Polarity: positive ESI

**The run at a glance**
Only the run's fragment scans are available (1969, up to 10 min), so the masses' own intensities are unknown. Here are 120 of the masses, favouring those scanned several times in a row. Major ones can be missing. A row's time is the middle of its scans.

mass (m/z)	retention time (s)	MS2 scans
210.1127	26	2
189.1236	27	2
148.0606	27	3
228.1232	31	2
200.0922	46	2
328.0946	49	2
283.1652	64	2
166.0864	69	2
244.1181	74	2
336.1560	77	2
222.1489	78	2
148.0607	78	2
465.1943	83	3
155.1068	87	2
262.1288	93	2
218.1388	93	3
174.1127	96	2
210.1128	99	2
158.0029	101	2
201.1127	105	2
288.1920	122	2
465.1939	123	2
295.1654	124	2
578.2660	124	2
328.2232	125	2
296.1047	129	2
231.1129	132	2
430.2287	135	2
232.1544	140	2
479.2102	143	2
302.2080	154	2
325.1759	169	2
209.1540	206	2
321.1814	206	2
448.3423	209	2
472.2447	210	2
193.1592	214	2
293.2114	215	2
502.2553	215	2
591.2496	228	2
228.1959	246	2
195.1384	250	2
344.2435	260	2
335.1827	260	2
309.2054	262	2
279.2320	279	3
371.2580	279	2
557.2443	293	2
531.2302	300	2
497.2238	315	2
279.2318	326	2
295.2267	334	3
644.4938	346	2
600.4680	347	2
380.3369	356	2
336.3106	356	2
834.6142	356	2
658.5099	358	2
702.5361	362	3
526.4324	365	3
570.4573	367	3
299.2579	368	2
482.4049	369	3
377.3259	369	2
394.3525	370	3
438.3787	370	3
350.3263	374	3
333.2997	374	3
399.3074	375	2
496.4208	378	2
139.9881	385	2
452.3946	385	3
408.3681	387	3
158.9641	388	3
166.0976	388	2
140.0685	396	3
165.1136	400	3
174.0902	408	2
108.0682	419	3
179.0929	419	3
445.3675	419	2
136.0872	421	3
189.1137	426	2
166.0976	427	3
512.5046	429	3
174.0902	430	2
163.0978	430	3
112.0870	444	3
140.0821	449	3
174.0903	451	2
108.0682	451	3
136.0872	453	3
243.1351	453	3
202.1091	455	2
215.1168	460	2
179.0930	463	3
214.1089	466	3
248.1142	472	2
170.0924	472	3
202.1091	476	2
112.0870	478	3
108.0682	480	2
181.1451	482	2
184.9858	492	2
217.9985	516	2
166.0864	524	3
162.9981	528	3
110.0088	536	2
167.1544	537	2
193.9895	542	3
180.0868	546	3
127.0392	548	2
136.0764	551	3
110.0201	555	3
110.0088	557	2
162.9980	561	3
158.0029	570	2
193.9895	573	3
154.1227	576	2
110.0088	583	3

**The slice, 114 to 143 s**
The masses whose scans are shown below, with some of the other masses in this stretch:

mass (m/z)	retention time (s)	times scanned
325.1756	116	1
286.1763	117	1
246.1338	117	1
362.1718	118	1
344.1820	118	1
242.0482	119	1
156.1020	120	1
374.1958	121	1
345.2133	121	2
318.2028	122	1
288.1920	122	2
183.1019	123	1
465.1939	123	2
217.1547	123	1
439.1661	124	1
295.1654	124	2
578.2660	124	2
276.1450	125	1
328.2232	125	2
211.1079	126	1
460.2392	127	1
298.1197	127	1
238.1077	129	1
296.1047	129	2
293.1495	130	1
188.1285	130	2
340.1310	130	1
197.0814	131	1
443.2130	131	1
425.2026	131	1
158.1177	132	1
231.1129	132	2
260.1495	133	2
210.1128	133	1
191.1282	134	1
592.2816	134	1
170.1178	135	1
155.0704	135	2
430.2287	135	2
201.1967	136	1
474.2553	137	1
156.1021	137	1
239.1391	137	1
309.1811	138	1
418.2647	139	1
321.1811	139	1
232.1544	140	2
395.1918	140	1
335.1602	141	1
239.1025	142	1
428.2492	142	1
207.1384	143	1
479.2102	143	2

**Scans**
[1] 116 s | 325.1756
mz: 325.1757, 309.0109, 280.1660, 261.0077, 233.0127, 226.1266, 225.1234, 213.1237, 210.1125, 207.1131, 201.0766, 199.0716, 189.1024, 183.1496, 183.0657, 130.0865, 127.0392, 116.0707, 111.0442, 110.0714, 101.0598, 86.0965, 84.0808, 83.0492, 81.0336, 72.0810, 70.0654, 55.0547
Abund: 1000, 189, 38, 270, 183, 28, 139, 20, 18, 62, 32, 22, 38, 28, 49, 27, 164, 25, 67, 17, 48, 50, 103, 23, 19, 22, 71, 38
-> Tentative composition C16H25N2O5+. This scan alone may not settle the call.
Peak assignments:
325.1757 = C16H25N2O5+ precursor
225.1234 = C11H17N2O3+ (loss of C5H8O2)
213.1237 = C10H17N2O3+ (loss of C6H8O2)
210.1125 = C11H16NO3+ (loss of C5H9NO2)
207.1131 = C11H15N2O2+ (loss of C5H10O3)
201.0766 = C9H13O5+ (loss of C7H12N2)
199.0716 = C8H11N2O4+ (loss of C8H14O)
189.1024 = C11H13N2O+ (loss of C5H12O4)
183.1496 = C10H19N2O+ (loss of C6H6O4)
183.0657 = C9H11O4+ (loss of C7H14N2O)
130.0865 = C6H12NO2+ (loss of C10H13NO3)
127.0392 = C6H7O3+ (loss of C10H18N2O2)
116.0707 = C5H10NO2+
111.0442 = C6H7O2+
101.0598 = C5H9O2+
86.0965 = C5H12N+
84.0808 = C5H10N+
83.0492 = C5H7O+
81.0336 = C5H5O+
72.0810 = C4H10N+
70.0654 = C4H8N+
55.0547 = C4H7+

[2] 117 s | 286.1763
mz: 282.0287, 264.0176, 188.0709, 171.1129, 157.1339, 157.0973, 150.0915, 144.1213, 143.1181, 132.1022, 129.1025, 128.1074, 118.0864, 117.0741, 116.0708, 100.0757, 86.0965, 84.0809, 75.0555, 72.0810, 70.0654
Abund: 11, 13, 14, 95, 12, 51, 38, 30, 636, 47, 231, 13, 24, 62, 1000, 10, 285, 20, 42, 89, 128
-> Tentatively Gly-Ile-Pro, CCC(C)C(NC(=O)CN)C(=O)N1CCCC1C(=O)O or a related isomer (C13H23N3O4, [M+H]+). Likely class: Carboxylic acids and derivatives.
Peak assignments:
171.1129 = C8H15N2O2+ (loss of C5H9NO2)
157.0973 = C7H13N2O2+ (loss of C6H11NO2)
143.1181 = C7H15N2O+ (loss of C6H9NO3)
132.1022 = C6H14NO2+ (loss of C7H10N2O2)
129.1025 = C6H13N2O+ (loss of C7H11NO3)
116.0708 = C5H10NO2+ (loss of C8H14N2O2)
86.0965 = C5H12N+
75.0555 = C2H7N2O+
72.0810 = C4H10N+
70.0654 = C4H8N+

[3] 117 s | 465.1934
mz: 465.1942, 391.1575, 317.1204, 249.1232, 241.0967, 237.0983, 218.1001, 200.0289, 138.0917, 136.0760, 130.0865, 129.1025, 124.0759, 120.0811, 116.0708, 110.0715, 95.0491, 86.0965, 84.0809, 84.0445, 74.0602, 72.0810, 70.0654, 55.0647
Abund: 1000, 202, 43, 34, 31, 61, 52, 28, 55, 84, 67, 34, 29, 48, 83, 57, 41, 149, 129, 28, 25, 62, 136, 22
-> Fragments with one fitting formula: 138.0917 C8H12NO+, 136.0760 C8H10NO+, 130.0865 C6H12NO2+, 129.1025 C6H13N2O+, 124.0759 C7H10NO+, 120.0811 C8H10N+, 116.0708 C5H10NO2+, 110.0715 C5H8N3+, 95.0491 C6H7O+, 86.0965 C5H12N+, 84.0809 C5H10N+, 84.0445 C4H6NO+, 74.0602 C3H8NO+, 72.0810 C4H10N+, 70.0654 C4H8N+.

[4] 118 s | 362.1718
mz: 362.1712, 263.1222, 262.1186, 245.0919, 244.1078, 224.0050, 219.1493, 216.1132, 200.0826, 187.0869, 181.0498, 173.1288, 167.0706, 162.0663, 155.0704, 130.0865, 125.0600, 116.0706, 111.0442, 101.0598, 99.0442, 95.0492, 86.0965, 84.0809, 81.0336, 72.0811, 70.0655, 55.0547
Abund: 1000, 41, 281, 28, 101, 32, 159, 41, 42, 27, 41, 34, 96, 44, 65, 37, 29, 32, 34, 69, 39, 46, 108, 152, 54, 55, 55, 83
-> Losses from the precursor: C6H10O4 to 216.1132. Fragments with one fitting formula: 173.1288 C8H17N2O2+, 167.0706 C9H11O3+, 155.0704 C8H11O3+, 130.0865 C6H12NO2+, 125.0600 C7H9O2+, 116.0706 C5H10NO2+, 111.0442 C6H7O2+, 101.0598 C5H9O2+, 99.0442 C5H7O2+, 95.0492 C6H7O+, 86.0965 C5H12N+, 84.0809 C5H10N+, 81.0336 C5H5O+, 72.0811 C4H10N+, 70.0655 C4H8N+, 55.0547 C4H7+. Formula candidates: C18H24N3O5+, score 0.13.

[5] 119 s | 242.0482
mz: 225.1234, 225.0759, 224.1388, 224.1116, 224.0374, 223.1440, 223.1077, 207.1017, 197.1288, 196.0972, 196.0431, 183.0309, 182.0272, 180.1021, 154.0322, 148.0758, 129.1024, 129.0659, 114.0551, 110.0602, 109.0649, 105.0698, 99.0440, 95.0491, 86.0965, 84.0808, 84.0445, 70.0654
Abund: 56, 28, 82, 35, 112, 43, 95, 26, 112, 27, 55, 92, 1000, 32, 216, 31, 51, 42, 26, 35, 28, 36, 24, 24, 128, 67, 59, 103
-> Ion C10H12NO4S+, likely [M+H]+ of C10H11NO4S; structure open.
Structure candidates for C10H11NO4S [M+H]+, most likely first:
2-(5-acetamido-2-hydroxyphenyl)sulfanylacetic acid, CC(=O)Nc1ccc(O)c(SCC(=O)O)c1 (50%)
other (50%)
Peak assignments:
224.0374 = C10H10NO3S+ (loss of H2O)
196.0431 = C9H10NO2S+ (loss of CH2O2)
182.0272 = C8H8NO2S+ (loss of C2H4O2)
154.0322 = C7H8NOS+ (loss of C3H4O3)
84.0445 = C4H6NO+ (loss of C6H6O3S)
70.0654 = C4H8N+ (loss of C6H4O4S)

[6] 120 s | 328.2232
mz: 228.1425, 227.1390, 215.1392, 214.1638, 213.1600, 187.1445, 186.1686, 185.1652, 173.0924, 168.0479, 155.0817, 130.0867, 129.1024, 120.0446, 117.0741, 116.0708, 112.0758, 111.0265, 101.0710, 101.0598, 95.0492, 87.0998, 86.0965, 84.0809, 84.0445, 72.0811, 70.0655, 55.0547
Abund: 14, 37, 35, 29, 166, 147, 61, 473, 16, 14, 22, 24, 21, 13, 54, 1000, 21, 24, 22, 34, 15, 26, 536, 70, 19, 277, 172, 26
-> Ion C16H30N3O4+, likely [M+H]+ of C16H29N3O4; structure open. Likely class: Carboxylic acids and derivatives.
Structure candidates for C16H29N3O4 [M+H]+, most likely first:
Ile-Val-Pro, CCC(C)C(N)C(=O)NC(C(=O)N1CCCC1C(=O)O)C(C)C (10%)
Val-Ile-Pro, CCC(C)C(NC(=O)C(N)C(C)C)C(=O)N1CCCC1C(=O)O (8%)
Leu-Val-Pro, CC(C)CC(N)C(=O)NC(C(=O)N1CCCC1C(=O)O)C(C)C (6%)
Val-Leu-Pro, CC(C)CC(NC(=O)C(N)C(C)C)C(=O)N1CCCC1C(=O)O (4%)
other (72%)
Peak assignments:
213.1600 = C11H21N2O2+ (loss of C5H9NO2)
187.1445 = C9H19N2O2+ (loss of C7H11NO2)
185.1652 = C10H21N2O+ (loss of C6H9NO3)
116.0708 = C5H10NO2+
86.0965 = C5H12N+
84.0809 = C5H10N+
72.0811 = C4H10N+
70.0655 = C4H8N+

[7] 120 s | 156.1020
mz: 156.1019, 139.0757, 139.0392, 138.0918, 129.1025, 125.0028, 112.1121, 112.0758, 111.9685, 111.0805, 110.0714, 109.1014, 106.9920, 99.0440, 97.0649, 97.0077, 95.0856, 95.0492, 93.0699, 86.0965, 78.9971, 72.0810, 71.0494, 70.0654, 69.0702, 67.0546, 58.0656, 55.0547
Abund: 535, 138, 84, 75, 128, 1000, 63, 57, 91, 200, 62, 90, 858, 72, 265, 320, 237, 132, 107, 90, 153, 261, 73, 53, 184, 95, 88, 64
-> Ion C8H14NO2+, likely [M+H]+ of C8H13NO2; structure open. Much of the strong signal is not assigned to this ion.

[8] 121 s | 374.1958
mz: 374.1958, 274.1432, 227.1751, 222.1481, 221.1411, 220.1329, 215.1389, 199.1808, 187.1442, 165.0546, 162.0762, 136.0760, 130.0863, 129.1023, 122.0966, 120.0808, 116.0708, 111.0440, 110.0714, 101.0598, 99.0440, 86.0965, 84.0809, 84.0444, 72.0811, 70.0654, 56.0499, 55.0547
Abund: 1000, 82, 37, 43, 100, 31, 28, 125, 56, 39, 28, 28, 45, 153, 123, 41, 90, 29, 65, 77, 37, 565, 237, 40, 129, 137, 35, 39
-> Fragments with one fitting formula: 130.0863 C6H12NO2+, 129.1023 C6H13N2O+, 122.0966 C8H12N+, 120.0808 C8H10N+, 116.0708 C5H10NO2+, 111.0440 C6H7O2+, 110.0714 C5H8N3+, 101.0598 C5H9O2+, 99.0440 C5H7O2+, 86.0965 C5H12N+, 84.0809 C5H10N+, 84.0444 C4H6NO+, 72.0811 C4H10N+, 70.0654 C4H8N+, 56.0499 C3H6N+, 55.0547 C4H7+.

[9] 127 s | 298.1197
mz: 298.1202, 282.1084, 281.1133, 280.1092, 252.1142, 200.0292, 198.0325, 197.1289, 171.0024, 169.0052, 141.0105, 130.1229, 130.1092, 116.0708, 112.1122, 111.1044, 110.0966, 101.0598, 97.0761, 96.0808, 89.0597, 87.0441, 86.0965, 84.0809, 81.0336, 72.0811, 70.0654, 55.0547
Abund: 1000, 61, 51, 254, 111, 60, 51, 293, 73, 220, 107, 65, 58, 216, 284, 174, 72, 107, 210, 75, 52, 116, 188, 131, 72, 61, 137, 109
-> Losses from the precursor: H2O to 280.1092, CH2O2 to 252.1142. Fragments with one fitting formula: 130.1229 C7H16NO+, 116.0708 C5H10NO2+, 112.1122 C7H14N+, 110.0966 C7H12N+, 101.0598 C5H9O2+, 97.0761 C5H9N2+, 96.0808 C6H10N+, 89.0597 C4H9O2+, 87.0441 C4H7O2+, 86.0965 C5H12N+, 84.0809 C5H10N+, 81.0336 C5H5O+, 72.0811 C4H10N+, 70.0654 C4H8N+, 55.0547 C4H7+.

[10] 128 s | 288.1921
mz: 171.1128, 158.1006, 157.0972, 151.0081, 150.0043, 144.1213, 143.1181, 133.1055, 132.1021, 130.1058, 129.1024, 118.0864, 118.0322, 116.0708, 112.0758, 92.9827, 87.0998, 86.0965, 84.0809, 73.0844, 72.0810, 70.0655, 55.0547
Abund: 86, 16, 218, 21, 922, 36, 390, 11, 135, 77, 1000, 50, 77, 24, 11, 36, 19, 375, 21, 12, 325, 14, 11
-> Ion C13H26N3O4+, likely [M+H]+ of C13H25N3O4; structure open. This scan alone may not settle the call.
Peak assignments:
171.1128 = C8H15N2O2+ (loss of C5H11NO2)
157.0972 = C7H13N2O2+ (loss of C6H13NO2)
143.1181 = C7H15N2O+ (loss of C6H11NO3)
132.1021 = C6H14NO2+ (loss of C7H12N2O2)
129.1024 = C6H13N2O+ (loss of C7H13NO3)
118.0864 = C5H12NO2+ (loss of C8H14N2O2)
86.0965 = C5H12N+
72.0810 = C4H10N+

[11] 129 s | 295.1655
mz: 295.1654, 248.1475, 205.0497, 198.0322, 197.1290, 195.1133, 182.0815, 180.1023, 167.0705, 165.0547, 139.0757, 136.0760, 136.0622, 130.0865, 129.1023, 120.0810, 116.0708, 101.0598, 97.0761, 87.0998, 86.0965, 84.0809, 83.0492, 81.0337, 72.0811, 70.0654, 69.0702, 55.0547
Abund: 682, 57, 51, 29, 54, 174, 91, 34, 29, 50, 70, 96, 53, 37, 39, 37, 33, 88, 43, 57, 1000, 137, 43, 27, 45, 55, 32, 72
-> Ion C15H23N2O4+, likely [M+H]+ of C15H22N2O4; structure open.
Peak assignments:
295.1654 = C15H23N2O4+ precursor
197.1290 = C10H17N2O2+ (loss of C5H6O2)
195.1133 = C10H15N2O2+ (loss of C5H8O2)
182.0815 = C9H12NO3+ (loss of C6H11NO)
165.0547 = C9H9O3+ (loss of C6H14N2O)
139.0757 = C8H11O2+ (loss of C7H12N2O2)
136.0760 = C8H10NO+ (loss of C7H13NO3)
101.0598 = C5H9O2+ (loss of C10H14N2O2)
97.0761 = C5H9N2+ (loss of C10H14O4)
86.0965 = C5H12N+
84.0809 = C5H10N+
83.0492 = C5H7O+
72.0811 = C4H10N+
70.0654 = C4H8N+
55.0547 = C4H7+

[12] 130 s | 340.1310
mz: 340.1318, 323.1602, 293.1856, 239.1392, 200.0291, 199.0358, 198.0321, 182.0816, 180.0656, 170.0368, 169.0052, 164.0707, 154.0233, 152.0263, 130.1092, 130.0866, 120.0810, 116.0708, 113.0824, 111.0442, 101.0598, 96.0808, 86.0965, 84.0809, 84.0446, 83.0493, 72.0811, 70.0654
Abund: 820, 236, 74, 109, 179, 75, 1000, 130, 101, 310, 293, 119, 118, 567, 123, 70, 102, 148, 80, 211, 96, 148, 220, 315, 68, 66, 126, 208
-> Fragments with one fitting formula: 130.0866 C6H12NO2+, 120.0810 C8H10N+, 116.0708 C5H10NO2+, 113.0824 C4H9N4+, 111.0442 C6H7O2+, 101.0598 C5H9O2+, 96.0808 C6H10N+, 86.0965 C5H12N+, 84.0809 C5H10N+, 84.0446 C4H6NO+, 83.0493 C5H7O+, 72.0811 C4H10N+, 70.0654 C4H8N+. Formula candidates: C16H23NO5P+, score 0.38.

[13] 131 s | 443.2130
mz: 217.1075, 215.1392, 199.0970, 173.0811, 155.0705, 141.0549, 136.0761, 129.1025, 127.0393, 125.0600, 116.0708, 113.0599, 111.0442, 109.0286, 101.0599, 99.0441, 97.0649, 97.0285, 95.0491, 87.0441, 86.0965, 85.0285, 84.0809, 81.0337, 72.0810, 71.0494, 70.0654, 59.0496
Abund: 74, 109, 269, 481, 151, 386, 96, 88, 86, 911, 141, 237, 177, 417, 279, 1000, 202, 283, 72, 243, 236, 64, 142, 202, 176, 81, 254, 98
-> Fragments with one fitting formula: 173.0811 C8H13O4+, 155.0705 C8H11O3+, 141.0549 C7H9O3+, 136.0761 C8H10NO+, 129.1025 C6H13N2O+, 127.0393 C6H7O3+, 125.0600 C7H9O2+, 116.0708 C5H10NO2+, 113.0599 C6H9O2+, 111.0442 C6H7O2+, 109.0286 C6H5O2+, 101.0599 C5H9O2+, 99.0441 C5H7O2+, 97.0649 C6H9O+, 97.0285 C5H5O2+, 95.0491 C6H7O+, 87.0441 C4H7O2+, 86.0965 C5H12N+, 85.0285 C4H5O2+, 84.0809 C5H10N+, 81.0337 C5H5O+, 72.0810 C4H10N+, 71.0494 C4H7O+, 70.0654 C4H8N+, 59.0496 C3H7O+. Formula candidates: C19H31N4O8+, score 0.18.

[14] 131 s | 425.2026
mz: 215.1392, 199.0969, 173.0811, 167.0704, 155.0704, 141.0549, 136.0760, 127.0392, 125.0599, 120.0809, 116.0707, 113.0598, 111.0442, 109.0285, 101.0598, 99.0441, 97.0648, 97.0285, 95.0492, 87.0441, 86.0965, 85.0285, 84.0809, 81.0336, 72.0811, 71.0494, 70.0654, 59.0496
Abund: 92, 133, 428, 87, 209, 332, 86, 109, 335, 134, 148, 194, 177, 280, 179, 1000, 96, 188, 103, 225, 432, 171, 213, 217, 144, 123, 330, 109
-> Tentative composition C17H30N4NaO7+. This ion alone may not settle the call.
Peak assignments:
215.1392 = C10H19N2O3+
199.0969 = C10H15O4+
173.0811 = C8H13O4+
167.0704 = C9H11O3+
155.0704 = C8H11O3+
141.0549 = C7H9O3+
136.0760 = C8H10NO+
127.0392 = C6H7O3+
125.0599 = C7H9O2+
120.0809 = C8H10N+
116.0707 = C5H10NO2+
113.0598 = C6H9O2+
111.0442 = C6H7O2+
109.0285 = C6H5O2+
101.0598 = C5H9O2+
99.0441 = C5H7O2+
97.0648 = C6H9O+
97.0285 = C5H5O2+
95.0492 = C6H7O+
87.0441 = C4H7O2+
86.0965 = C5H12N+
85.0285 = C4H5O2+
84.0809 = C5H10N+
81.0336 = C5H5O+
72.0811 = C4H10N+
71.0494 = C4H7O+
70.0654 = C4H8N+
59.0496 = C3H7O+

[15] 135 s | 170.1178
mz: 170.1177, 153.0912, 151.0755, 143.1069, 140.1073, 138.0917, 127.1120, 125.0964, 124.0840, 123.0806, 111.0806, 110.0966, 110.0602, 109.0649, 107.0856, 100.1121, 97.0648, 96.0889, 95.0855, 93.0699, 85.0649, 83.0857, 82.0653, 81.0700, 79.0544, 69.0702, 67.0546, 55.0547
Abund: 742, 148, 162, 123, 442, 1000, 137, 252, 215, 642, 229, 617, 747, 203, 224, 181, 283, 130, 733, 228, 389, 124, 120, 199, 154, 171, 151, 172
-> Ion C9H16NO2+, likely [M+H]+ of C9H15NO2; structure open.
Peak assignments:
170.1177 = C9H16NO2+ precursor
153.0912 = C9H13O2+ (loss of NH3)
143.1069 = C8H15O2+ (loss of HCN)
140.1073 = C8H14NO+ (loss of CH2O)
138.0917 = C8H12NO+ (loss of CH4O)
127.1120 = C8H15O+ (loss of HNCO)
125.0964 = C8H13O+ (loss of CH3NO)
123.0806 = C8H11O+ (loss of CH5NO)
111.0806 = C7H11O+ (loss of C2H5NO)
110.0966 = C7H12N+ (loss of C2H4O2)
110.0602 = C6H8NO+ (loss of C3H8O)
109.0649 = C7H9O+ (loss of C2H7NO)
107.0856 = C8H11+ (loss of CH5NO2)
100.1121 = C6H14N+ (loss of C3H2O2)
97.0648 = C6H9O+ (loss of C3H7NO)
95.0855 = C7H11+ (loss of C2H5NO2)
93.0699 = C7H9+ (loss of C2H7NO2)
85.0649 = C5H9O+ (loss of C4H7NO)
83.0857 = C6H11+ (loss of C3H5NO2)
82.0653 = C5H8N+ (loss of C4H8O2)
81.0700 = C6H9+ (loss of C3H7NO2)
79.0544 = C6H7+ (loss of C3H9NO2)
69.0702 = C5H9+ (loss of C4H7NO2)
67.0546 = C5H7+ (loss of C4H9NO2)
55.0547 = C4H7+ (loss of C5H9NO2)

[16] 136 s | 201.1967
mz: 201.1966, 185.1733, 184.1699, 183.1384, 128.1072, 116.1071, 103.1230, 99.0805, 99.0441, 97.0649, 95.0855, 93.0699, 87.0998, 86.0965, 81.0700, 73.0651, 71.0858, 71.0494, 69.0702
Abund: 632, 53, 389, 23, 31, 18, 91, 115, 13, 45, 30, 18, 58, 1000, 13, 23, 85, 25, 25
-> C11H24N2O, [M+H]+, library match (level 2). SMILES CCCCCC(=O)NCCCCCN.
Peak assignments:
201.1966 = C11H25N2O+ precursor
184.1699 = C11H22NO+ (loss of NH3)
128.1072 = C7H14NO+ (piece *CNC(=O)CCCCC)
116.1071 = C6H14NO+ (piece *NC(=O)CCCCC)
103.1230 = C5H15N2+ (piece *NCCCCCN)
99.0805 = C6H11O+ (piece *C(=O)CCCCC)
86.0965 = C5H12N+ (piece *CCCCCN)
81.0700 = C6H9+
71.0858 = C5H11+ (piece *CCCCC)
69.0702 = C5H9+ (loss of C6H16N2O)

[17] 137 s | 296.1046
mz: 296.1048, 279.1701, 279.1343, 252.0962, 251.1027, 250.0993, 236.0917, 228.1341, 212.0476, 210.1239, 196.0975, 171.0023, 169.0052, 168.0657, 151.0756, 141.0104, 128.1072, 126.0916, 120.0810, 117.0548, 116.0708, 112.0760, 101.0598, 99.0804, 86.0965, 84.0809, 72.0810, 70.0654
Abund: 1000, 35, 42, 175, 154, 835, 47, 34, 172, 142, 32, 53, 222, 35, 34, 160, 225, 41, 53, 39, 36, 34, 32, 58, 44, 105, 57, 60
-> Ion C15H19ClNO3+, likely [M+H]+ of C15H18ClNO3; structure open. Likely class: Carboxylic acids and derivatives.
Peak assignments:
296.1048 = C15H19ClNO3+ precursor
250.0993 = C14H17ClNO+ (loss of CH2O2)
212.0476 = C10H11ClNO2+ (loss of C5H8O)
169.0052 = C8H6ClO2+ (loss of C7H13NO)
168.0657 = C8H10NO3+ (loss of C7H9Cl)
151.0756 = C9H11O2+ (loss of C6H8ClNO)
141.0104 = C7H6ClO+ (loss of C8H13NO2)
128.1072 = C7H14NO+ (loss of C8H5ClO2)
126.0916 = C7H12NO+ (loss of C8H7ClO2)
120.0810 = C8H10N+ (loss of C7H9ClO3)
117.0548 = C5H9O3+ (loss of C10H10ClN)
116.0708 = C5H10NO2+ (loss of C10H9ClO)
112.0760 = C6H10NO+ (loss of C9H9ClO2)
99.0804 = C6H11O+ (loss of C9H8ClNO2)
86.0965 = C5H12N+
84.0809 = C5H10N+
72.0810 = C4H10N+
70.0654 = C4H8N+

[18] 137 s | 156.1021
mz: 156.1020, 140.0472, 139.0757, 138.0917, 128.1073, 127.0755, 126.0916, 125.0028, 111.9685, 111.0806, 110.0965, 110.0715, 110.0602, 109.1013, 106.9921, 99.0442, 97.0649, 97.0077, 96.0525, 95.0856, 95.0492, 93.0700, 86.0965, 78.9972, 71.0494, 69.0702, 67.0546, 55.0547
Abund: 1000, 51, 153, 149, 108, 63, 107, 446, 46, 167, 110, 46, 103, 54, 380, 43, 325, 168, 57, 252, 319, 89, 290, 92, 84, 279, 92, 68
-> Ion C8H14NO2+, likely [M+H]+ of C8H13NO2; structure open.
Peak assignments:
156.1020 = C8H14NO2+ precursor
139.0757 = C8H11O2+ (loss of NH3)
138.0917 = C8H12NO+ (loss of H2O)
128.1073 = C7H14NO+ (loss of CO)
127.0755 = C7H11O2+ (loss of CH3N)
126.0916 = C7H12NO+ (loss of CH2O)
111.0806 = C7H11O+ (loss of CH3NO)
110.0965 = C7H12N+ (loss of CH2O2)
110.0602 = C6H8NO+ (loss of C2H6O)
99.0442 = C5H7O2+ (loss of C3H7N)
97.0649 = C6H9O+ (loss of C2H5NO)
95.0856 = C7H11+ (loss of CH3NO2)
95.0492 = C6H7O+ (loss of C2H7NO)
93.0700 = C7H9+ (loss of CH5NO2)
86.0965 = C5H12N+ (loss of C3H2O2)
71.0494 = C4H7O+ (loss of C4H7NO)
69.0702 = C5H9+ (loss of C3H5NO2)
67.0546 = C5H7+ (loss of C3H7NO2)
55.0547 = C4H7+ (loss of C4H7NO2)

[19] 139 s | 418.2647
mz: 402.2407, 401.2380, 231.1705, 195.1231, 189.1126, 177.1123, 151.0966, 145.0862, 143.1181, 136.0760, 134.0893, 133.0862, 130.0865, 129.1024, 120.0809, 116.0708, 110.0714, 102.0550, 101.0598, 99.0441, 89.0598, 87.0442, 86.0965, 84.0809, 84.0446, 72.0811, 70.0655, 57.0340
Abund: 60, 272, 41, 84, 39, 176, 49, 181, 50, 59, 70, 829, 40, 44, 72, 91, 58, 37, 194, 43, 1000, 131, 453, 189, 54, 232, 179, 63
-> Ion formula C17H40NO10+; adduct and structure open.
Peak assignments:
401.2380 = C17H37O10+ (loss of NH3)
195.1231 = C8H19O5+
177.1123 = C8H17O4+
151.0966 = C6H15O4+
145.0862 = C7H13O3+
133.0862 = C6H13O3+
101.0598 = C5H9O2+
99.0441 = C5H7O2+
89.0598 = C4H9O2+
87.0442 = C4H7O2+
57.0340 = C3H5O+

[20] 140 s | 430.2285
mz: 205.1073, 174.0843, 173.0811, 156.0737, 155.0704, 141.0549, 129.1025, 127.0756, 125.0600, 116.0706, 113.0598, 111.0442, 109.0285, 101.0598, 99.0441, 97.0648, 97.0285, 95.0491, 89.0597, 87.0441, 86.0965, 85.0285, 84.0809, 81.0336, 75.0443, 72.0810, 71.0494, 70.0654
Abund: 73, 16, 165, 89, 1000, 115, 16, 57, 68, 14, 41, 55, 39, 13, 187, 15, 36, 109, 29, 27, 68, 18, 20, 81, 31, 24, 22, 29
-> Ion C17H36NO11+, likely [M+NH4]+ of C17H32O11; structure open. Likely class: Organooxygen compounds.
Peak assignments:
205.1073 = C9H17O5+
173.0811 = C8H13O4+
155.0704 = C8H11O3+
141.0549 = C7H9O3+
127.0756 = C7H11O2+
125.0600 = C7H9O2+
113.0598 = C6H9O2+
111.0442 = C6H7O2+
99.0441 = C5H7O2+
95.0491 = C6H7O+
81.0336 = C5H5O+

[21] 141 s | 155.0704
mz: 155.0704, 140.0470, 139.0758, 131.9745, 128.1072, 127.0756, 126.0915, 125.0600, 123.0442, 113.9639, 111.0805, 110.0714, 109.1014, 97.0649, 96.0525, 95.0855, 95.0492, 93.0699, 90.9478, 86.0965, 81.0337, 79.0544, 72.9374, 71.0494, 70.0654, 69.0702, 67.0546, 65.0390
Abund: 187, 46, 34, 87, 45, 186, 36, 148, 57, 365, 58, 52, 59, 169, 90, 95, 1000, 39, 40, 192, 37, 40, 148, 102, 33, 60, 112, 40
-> Losses from the precursor: CO to 127.0756, CH2O to 125.0600, C2H4O2 to 95.0492. Fragments with one fitting formula: 127.0756 C7H11O2+, 125.0600 C7H9O2+, 123.0442 C7H7O2+, 111.0805 C7H11O+, 110.0714 C5H8N3+, 97.0649 C6H9O+, 95.0855 C7H11+, 95.0492 C6H7O+, 71.0494 C4H7O+, 69.0702 C5H9+, 67.0546 C5H7+.

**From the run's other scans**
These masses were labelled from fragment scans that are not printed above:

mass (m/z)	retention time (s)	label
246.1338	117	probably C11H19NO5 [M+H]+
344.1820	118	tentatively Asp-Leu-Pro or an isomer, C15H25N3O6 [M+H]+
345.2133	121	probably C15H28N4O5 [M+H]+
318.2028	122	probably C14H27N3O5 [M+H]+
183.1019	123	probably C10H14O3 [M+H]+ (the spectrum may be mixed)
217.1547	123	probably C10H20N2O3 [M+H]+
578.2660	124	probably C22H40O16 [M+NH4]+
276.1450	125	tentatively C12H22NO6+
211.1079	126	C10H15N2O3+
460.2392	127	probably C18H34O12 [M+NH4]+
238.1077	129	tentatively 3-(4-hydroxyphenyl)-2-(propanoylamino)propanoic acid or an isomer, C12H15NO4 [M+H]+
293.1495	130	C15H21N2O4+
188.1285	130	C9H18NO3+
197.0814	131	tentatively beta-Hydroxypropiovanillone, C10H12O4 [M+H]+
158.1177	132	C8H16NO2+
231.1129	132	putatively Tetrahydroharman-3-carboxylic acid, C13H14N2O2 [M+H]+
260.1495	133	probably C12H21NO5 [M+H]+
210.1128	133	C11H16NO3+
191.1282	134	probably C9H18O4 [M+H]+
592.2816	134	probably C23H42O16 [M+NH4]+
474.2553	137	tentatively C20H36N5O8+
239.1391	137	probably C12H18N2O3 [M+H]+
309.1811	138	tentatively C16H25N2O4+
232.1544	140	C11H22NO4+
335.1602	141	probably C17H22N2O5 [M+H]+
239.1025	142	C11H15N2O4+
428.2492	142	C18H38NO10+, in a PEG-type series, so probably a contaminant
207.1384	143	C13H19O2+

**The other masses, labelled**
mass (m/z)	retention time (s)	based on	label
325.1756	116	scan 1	tentatively C16H25N2O5+
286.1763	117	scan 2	tentatively Gly-Ile-Pro or an isomer, C13H23N3O4 [M+H]+
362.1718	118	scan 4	unknown
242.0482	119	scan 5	probably C10H11NO4S [M+H]+
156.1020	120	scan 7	probably C8H13NO2 [M+H]+ (the spectrum may be mixed)
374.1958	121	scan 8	unknown
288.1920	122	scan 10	probably C13H25N3O4 [M+H]+
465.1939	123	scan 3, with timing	probably [M+Na]+ of the molecule that gives 460.2392 (C18H34O12)
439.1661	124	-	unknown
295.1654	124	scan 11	probably C15H22N2O4 [M+H]+
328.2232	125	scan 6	probably C16H29N3O4 [M+H]+
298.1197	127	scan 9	unknown
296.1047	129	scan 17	probably C15H18ClNO3 [M+H]+
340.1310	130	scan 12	unknown
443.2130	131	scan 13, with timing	probably [M+H]+ of the molecule that gives 460.2392 (C18H34O12)
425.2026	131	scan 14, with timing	tentatively C17H30N4NaO7+, though it may just be [M+H-H2O]+ of the molecule that gives 460.2392 (C18H34O12)
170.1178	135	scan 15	probably C9H15NO2 [M+H]+
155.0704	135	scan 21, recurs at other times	unknown (perhaps background, or a peak's tail)
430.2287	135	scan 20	probably C17H32O11 [M+NH4]+
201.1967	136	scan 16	putatively CCCCCC(=O)NCCCCCN, C11H24N2O [M+H]+
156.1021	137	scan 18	probably C8H13NO2 [M+H]+
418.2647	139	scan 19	C17H40NO10+, in a PEG-type series, so probably a contaminant
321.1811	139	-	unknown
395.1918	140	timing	probably [M+H-H2O]+ of the molecule that gives 430.2287 (C17H32O11)
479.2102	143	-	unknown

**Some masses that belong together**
- At 127 s, 3 masses probably come from one molecule, C18H34O12: 460.2392 [M+NH4]+, 443.2130 [M+H]+ and 465.1939 [M+Na]+.
- At 135 s, 2 masses probably come from one molecule, C17H32O11: 430.2287 [M+NH4]+ and 395.1918 [M+H-H2O]+.